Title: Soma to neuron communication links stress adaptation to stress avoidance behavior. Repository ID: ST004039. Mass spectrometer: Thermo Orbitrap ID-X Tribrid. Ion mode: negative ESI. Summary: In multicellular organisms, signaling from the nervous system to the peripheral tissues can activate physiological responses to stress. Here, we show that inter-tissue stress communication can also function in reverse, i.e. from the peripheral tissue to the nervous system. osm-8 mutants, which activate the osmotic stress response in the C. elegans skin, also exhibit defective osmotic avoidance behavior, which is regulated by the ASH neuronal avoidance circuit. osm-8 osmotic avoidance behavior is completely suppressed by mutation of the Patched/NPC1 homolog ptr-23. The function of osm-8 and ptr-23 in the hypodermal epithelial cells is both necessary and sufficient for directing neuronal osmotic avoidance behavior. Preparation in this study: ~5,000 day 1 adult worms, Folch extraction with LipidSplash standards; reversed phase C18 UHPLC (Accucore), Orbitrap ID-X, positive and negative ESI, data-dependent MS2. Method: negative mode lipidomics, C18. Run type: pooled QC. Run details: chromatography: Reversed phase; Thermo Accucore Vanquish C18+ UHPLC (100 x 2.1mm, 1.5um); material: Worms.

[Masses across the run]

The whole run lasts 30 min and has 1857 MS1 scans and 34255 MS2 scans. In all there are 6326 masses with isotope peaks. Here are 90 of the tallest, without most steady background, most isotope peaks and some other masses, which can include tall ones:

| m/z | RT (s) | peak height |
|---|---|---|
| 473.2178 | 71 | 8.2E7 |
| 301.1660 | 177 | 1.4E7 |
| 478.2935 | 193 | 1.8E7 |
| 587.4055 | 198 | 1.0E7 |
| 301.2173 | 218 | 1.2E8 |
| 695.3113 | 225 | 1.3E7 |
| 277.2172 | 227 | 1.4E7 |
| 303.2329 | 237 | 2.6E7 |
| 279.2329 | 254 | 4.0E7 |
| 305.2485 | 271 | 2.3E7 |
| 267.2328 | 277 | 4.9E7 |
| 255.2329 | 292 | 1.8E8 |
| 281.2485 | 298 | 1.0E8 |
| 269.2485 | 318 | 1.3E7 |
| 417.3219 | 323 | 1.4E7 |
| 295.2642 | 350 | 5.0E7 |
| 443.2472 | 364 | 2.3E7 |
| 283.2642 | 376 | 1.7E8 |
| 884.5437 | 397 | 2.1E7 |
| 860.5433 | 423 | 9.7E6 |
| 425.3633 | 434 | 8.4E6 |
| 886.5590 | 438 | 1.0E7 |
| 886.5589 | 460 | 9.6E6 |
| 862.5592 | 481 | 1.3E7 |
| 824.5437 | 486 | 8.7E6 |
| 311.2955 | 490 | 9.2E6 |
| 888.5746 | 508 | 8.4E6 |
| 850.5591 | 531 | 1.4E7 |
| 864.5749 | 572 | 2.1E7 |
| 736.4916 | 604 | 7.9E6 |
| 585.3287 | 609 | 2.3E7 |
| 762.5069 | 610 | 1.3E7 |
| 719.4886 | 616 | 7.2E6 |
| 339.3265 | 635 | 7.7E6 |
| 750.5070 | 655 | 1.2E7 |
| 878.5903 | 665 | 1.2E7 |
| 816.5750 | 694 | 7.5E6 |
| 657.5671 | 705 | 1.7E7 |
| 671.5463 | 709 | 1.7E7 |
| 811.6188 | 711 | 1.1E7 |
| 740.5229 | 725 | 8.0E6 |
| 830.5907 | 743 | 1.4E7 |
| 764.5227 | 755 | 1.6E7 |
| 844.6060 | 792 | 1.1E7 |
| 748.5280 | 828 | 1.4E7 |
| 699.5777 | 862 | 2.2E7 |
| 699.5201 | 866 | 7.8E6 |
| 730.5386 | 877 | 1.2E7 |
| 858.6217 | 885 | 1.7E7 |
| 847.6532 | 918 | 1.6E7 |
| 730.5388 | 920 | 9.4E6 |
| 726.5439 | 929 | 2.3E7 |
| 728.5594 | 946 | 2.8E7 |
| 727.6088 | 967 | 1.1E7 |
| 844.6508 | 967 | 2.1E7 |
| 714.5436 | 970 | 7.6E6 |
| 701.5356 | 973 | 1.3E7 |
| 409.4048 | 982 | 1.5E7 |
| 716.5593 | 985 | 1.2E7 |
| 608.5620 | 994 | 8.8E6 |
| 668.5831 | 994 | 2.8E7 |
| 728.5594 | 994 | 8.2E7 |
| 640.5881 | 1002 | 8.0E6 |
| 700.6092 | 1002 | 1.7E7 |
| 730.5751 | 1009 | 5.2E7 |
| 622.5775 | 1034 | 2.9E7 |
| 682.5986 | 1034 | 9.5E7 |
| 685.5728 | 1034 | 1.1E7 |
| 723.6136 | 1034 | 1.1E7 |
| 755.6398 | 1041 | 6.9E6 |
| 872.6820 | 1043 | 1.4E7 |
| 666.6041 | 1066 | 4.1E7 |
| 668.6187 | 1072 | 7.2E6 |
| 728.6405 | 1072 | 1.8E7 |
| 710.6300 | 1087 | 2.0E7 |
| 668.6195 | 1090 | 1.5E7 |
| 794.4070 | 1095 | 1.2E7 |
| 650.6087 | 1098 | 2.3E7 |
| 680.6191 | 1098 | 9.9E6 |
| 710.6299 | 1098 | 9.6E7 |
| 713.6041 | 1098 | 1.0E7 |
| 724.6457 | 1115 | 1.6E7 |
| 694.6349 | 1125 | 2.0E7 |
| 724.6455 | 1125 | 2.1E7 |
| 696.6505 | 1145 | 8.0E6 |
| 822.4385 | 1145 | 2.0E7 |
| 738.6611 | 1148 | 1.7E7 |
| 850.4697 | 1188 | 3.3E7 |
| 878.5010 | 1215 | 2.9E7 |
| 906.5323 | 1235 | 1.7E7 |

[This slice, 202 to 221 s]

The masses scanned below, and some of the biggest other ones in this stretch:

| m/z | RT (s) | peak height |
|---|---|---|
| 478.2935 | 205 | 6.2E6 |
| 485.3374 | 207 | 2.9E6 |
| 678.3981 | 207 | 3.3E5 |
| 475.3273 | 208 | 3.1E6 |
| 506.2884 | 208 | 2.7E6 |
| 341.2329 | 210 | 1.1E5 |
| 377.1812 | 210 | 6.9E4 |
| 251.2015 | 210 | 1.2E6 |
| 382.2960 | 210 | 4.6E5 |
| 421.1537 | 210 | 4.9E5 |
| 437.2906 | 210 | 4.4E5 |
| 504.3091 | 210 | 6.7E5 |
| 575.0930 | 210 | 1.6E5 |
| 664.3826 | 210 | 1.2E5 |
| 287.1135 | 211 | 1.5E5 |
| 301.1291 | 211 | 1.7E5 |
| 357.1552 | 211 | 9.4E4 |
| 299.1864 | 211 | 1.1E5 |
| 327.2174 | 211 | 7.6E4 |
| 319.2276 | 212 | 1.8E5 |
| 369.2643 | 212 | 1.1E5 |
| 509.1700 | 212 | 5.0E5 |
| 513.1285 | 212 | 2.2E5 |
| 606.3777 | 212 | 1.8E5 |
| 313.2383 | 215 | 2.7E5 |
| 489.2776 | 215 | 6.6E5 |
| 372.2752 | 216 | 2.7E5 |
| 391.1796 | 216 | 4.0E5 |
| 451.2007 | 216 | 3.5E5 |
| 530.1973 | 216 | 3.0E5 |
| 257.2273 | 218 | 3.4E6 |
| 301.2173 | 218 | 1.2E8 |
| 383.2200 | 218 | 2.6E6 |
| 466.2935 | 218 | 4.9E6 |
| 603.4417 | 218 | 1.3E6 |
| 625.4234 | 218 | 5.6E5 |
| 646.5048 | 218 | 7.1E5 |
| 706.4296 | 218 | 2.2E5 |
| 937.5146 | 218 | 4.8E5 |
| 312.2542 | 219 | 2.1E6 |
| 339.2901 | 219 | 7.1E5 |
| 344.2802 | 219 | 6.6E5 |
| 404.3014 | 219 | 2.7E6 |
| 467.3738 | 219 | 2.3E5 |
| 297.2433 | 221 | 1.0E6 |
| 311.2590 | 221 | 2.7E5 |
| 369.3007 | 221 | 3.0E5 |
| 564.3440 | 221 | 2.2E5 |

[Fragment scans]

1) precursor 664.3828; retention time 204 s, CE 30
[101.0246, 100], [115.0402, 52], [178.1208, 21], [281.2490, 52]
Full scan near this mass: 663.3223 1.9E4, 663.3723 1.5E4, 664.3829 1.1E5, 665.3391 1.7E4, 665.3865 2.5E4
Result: Tentatively the lipid PC 24:2;O3 (C32H60NO11P, [M-H]-). This scan alone may not settle the call. (p = 0.68).
Annotated peaks: 101.0246 C4H5O3- | 115.0402 C5H7O3- | 281.2490 C18H33O2-

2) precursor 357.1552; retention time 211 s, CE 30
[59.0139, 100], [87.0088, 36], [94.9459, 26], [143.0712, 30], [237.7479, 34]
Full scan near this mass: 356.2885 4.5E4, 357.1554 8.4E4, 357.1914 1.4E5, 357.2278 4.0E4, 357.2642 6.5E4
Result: Best ion formula, uncertain: C17H25O8-. (p = 0.85) The spectrum may be mixed.
Annotated peaks: 59.0139 C2H3O2- | 87.0088 C3H3O3- | 143.0712 C7H11O3-

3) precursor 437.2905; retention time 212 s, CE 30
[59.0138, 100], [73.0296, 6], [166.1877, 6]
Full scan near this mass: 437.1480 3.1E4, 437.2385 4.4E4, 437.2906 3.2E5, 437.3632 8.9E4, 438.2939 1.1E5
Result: Best ion formula, uncertain: C25H41O6-. (p = 0.87).
Annotated peaks: 59.0138 C2H3O2- | 73.0296 C3H5O2-

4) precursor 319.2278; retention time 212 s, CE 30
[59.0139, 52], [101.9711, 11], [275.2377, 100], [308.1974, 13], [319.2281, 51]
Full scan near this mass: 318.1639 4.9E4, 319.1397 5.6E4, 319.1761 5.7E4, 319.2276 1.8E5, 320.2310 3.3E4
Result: C20H31O3-; most likely C20H32O3 as [M-H]-. No structure assigned. (p = 0.86).
Annotated peaks: 59.0139 C2H3O2- | 275.2377 C19H31O- (loss of CO2) | 319.2281 C20H31O3- precursor

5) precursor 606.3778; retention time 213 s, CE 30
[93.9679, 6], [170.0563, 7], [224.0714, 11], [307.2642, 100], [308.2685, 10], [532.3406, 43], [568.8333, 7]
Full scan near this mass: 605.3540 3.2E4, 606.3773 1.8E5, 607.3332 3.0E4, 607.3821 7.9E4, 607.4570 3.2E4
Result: Tentatively the lipid LPC 20:2 (C28H54NO7P, [M+CH3COO]-). (p = 0.67).
Annotated peaks: 224.0714 C14H10NO2- | 307.2642 C20H35O2- | 532.3406 C27H51NO7P- (loss of C3H6O2)

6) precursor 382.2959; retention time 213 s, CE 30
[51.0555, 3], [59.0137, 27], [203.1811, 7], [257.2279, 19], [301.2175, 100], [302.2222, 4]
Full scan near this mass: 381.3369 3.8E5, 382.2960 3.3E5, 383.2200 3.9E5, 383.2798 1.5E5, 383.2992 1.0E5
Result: Ion formula C22H40NO4-; adduct and structure open. This scan alone may not settle the call. (p = 0.95).
Annotated peaks: 59.0137 C2H3O2- | 203.1811 C15H23- | 257.2279 C19H29- | 301.2175 C20H29O2-

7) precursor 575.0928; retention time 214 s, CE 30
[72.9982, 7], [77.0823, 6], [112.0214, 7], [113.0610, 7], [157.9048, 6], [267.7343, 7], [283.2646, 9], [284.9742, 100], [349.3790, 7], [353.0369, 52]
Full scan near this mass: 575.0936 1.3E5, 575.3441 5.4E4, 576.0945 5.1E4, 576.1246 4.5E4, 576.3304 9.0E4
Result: Ranked ion formulas (unconfirmed): C19H29O16P2- 0.64. The first would be C19H30O16P2 as [M-H]-. If C19H29O16P2-: peaks explained: 353.0369 C11H13O13-, 113.0610 C6H9O2-.

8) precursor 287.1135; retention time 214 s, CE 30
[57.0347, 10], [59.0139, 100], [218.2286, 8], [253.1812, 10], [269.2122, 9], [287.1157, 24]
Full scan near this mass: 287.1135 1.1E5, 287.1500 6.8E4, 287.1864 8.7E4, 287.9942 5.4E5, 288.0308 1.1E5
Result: Best ion formula, uncertain: C13H19O7-. (p = 0.51) The spectrum may be mixed.
Annotated peaks: 57.0347 C3H5O- | 59.0139 C2H3O2- | 287.1157 C13H19O7- precursor

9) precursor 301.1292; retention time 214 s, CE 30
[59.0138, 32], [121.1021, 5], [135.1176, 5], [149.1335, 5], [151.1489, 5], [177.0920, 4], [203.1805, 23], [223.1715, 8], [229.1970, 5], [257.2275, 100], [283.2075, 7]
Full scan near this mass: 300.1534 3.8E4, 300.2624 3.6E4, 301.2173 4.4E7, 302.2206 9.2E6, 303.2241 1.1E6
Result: Ion formula C14H21O7-; adduct and structure open. This scan alone may not settle the call. The spectrum may be mixed.

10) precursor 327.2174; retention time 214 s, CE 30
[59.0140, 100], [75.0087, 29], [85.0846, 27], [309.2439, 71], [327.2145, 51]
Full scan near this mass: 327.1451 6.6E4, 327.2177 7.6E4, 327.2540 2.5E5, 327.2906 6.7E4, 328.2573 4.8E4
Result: Best ion formula, uncertain: C18H31O5-. This scan alone may not settle the call. (p = 0.85) The spectrum may be mixed.
Annotated peaks: 59.0140 C2H3O2- | 75.0087 C2H3O3- | 327.2145 C18H31O5- precursor

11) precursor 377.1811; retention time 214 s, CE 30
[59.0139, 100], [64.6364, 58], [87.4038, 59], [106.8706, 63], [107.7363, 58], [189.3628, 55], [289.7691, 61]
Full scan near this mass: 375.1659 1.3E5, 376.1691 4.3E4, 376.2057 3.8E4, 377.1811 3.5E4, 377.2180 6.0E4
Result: Best ion formula, uncertain: C17H29O9-. Some main peaks are unassigned, so the spectrum may be mixed. The spectrum may be mixed.

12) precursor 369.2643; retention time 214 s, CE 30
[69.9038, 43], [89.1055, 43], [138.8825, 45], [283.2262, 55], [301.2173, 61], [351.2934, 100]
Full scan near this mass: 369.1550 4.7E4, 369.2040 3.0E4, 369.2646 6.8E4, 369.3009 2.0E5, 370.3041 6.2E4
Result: Best ion formula, uncertain: C21H37O5-. This scan alone may not settle the call. The spectrum may be mixed.

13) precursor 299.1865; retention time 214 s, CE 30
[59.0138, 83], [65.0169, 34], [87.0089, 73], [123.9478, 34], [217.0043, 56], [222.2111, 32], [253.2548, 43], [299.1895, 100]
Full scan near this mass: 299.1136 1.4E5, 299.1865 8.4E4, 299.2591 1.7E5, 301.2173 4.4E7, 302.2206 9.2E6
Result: Best ion formula, uncertain: C16H27O5-. This scan alone may not settle the call. The spectrum may be mixed.

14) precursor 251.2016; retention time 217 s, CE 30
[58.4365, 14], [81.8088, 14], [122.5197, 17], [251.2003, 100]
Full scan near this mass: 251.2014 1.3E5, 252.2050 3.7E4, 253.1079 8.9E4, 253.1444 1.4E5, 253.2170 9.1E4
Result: Ion formula C16H27O2-; adduct and structure open. This scan alone may not settle the call.

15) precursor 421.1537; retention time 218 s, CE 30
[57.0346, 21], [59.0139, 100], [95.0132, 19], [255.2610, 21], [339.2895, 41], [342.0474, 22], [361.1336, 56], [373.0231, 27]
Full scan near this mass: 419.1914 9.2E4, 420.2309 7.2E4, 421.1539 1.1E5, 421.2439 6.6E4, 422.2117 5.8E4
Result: Precursor loses C2H4O2 to 361.1336.

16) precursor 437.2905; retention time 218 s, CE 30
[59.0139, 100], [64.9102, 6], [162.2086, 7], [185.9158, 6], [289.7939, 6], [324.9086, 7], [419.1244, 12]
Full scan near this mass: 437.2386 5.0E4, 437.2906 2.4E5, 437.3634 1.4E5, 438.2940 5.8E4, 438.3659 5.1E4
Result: Best ion formula, uncertain: C25H41O6-. This scan alone may not settle the call. (p = 0.87).
Annotated peaks: 59.0139 C2H3O2-

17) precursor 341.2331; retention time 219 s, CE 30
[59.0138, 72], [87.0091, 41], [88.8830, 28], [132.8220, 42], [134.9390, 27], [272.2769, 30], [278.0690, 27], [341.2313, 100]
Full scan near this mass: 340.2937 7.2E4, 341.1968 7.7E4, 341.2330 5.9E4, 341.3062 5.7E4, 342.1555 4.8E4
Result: Best ion formula, uncertain: C19H33O5-. The spectrum may be mixed.

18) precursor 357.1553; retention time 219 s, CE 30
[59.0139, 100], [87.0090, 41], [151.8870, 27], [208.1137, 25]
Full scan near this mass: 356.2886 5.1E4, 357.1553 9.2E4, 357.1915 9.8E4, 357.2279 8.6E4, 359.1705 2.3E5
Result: Best ion formula, uncertain: C17H25O8-. (p = 0.75) The spectrum may be mixed.
Annotated peaks: 59.0139 C2H3O2- | 87.0090 C3H3O3-

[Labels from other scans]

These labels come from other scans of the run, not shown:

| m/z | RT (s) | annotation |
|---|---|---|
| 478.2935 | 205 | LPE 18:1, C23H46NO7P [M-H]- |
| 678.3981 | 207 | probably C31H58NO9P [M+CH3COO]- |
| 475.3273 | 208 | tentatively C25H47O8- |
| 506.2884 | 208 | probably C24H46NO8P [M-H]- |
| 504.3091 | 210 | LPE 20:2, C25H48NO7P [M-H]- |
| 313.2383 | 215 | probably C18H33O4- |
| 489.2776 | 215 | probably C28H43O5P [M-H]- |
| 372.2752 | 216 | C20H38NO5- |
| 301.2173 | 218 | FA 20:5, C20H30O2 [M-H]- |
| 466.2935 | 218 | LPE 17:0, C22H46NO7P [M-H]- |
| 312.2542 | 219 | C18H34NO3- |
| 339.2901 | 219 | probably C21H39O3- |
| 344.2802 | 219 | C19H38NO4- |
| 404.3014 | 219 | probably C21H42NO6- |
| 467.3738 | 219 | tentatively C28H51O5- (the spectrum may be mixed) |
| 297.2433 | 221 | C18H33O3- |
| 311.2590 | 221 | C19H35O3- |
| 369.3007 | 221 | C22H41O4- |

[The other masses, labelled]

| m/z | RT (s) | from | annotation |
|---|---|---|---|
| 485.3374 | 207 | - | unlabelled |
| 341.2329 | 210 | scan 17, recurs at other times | tentatively C19H33O5- (the spectrum may be mixed) (perhaps background, or a peak's tail) |
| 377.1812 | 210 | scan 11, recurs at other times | tentatively C17H29O9- (the spectrum may be mixed) (perhaps background, or a peak's tail) |
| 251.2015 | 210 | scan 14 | probably C16H27O2- |
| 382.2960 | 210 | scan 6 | probably C22H40NO4- |
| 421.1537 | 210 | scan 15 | unlabelled |
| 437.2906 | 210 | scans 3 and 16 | tentatively C25H41O6- |
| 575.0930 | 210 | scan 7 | unlabelled |
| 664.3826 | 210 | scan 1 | tentatively PC 24:2;O3, C32H60NO11P [M-H]- |
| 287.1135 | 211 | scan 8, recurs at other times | tentatively C13H19O7- (the spectrum may be mixed) (perhaps background, or a peak's tail) |
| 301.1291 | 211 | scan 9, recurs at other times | probably C14H21O7- (the spectrum may be mixed) (perhaps background, or a peak's tail) |
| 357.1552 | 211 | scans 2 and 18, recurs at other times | tentatively C17H25O8- (the spectrum may be mixed) (perhaps background, or a peak's tail) |
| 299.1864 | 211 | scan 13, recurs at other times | tentatively C16H27O5- (the spectrum may be mixed) (perhaps background, or a peak's tail) |
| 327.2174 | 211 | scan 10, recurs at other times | tentatively C18H31O5- (the spectrum may be mixed) (perhaps background, or a peak's tail) |
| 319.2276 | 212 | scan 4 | probably C20H32O3 [M-H]- |
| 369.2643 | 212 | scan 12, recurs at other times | tentatively C21H37O5- (the spectrum may be mixed) (perhaps background, or a peak's tail) |
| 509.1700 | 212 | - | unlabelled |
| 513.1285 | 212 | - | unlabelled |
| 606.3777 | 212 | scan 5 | tentatively LPC 20:2, C28H54NO7P [M+CH3COO]- |
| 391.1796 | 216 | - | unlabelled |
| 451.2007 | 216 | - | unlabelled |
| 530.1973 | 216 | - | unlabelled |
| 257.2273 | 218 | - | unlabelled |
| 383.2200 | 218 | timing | probably [M-H+CH3COONa]- of the molecule that gives 301.2173 (FA 20:5) |
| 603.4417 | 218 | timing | probably [2M-H]- of the molecule that gives 301.2173 (FA 20:5) |
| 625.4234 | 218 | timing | probably [2M+Na-2H]- of the molecule that gives 301.2173 (FA 20:5) |
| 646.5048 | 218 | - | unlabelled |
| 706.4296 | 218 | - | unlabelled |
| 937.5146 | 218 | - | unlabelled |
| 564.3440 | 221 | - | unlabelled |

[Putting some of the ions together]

- At 218 s, 4 masses probably come from one molecule, FA 20:5 (C20H30O2): 301.2173 [M-H]-, 383.2200 [M-H+CH3COONa]-, 603.4417 [2M-H]- and 625.4234 [2M+Na-2H]-.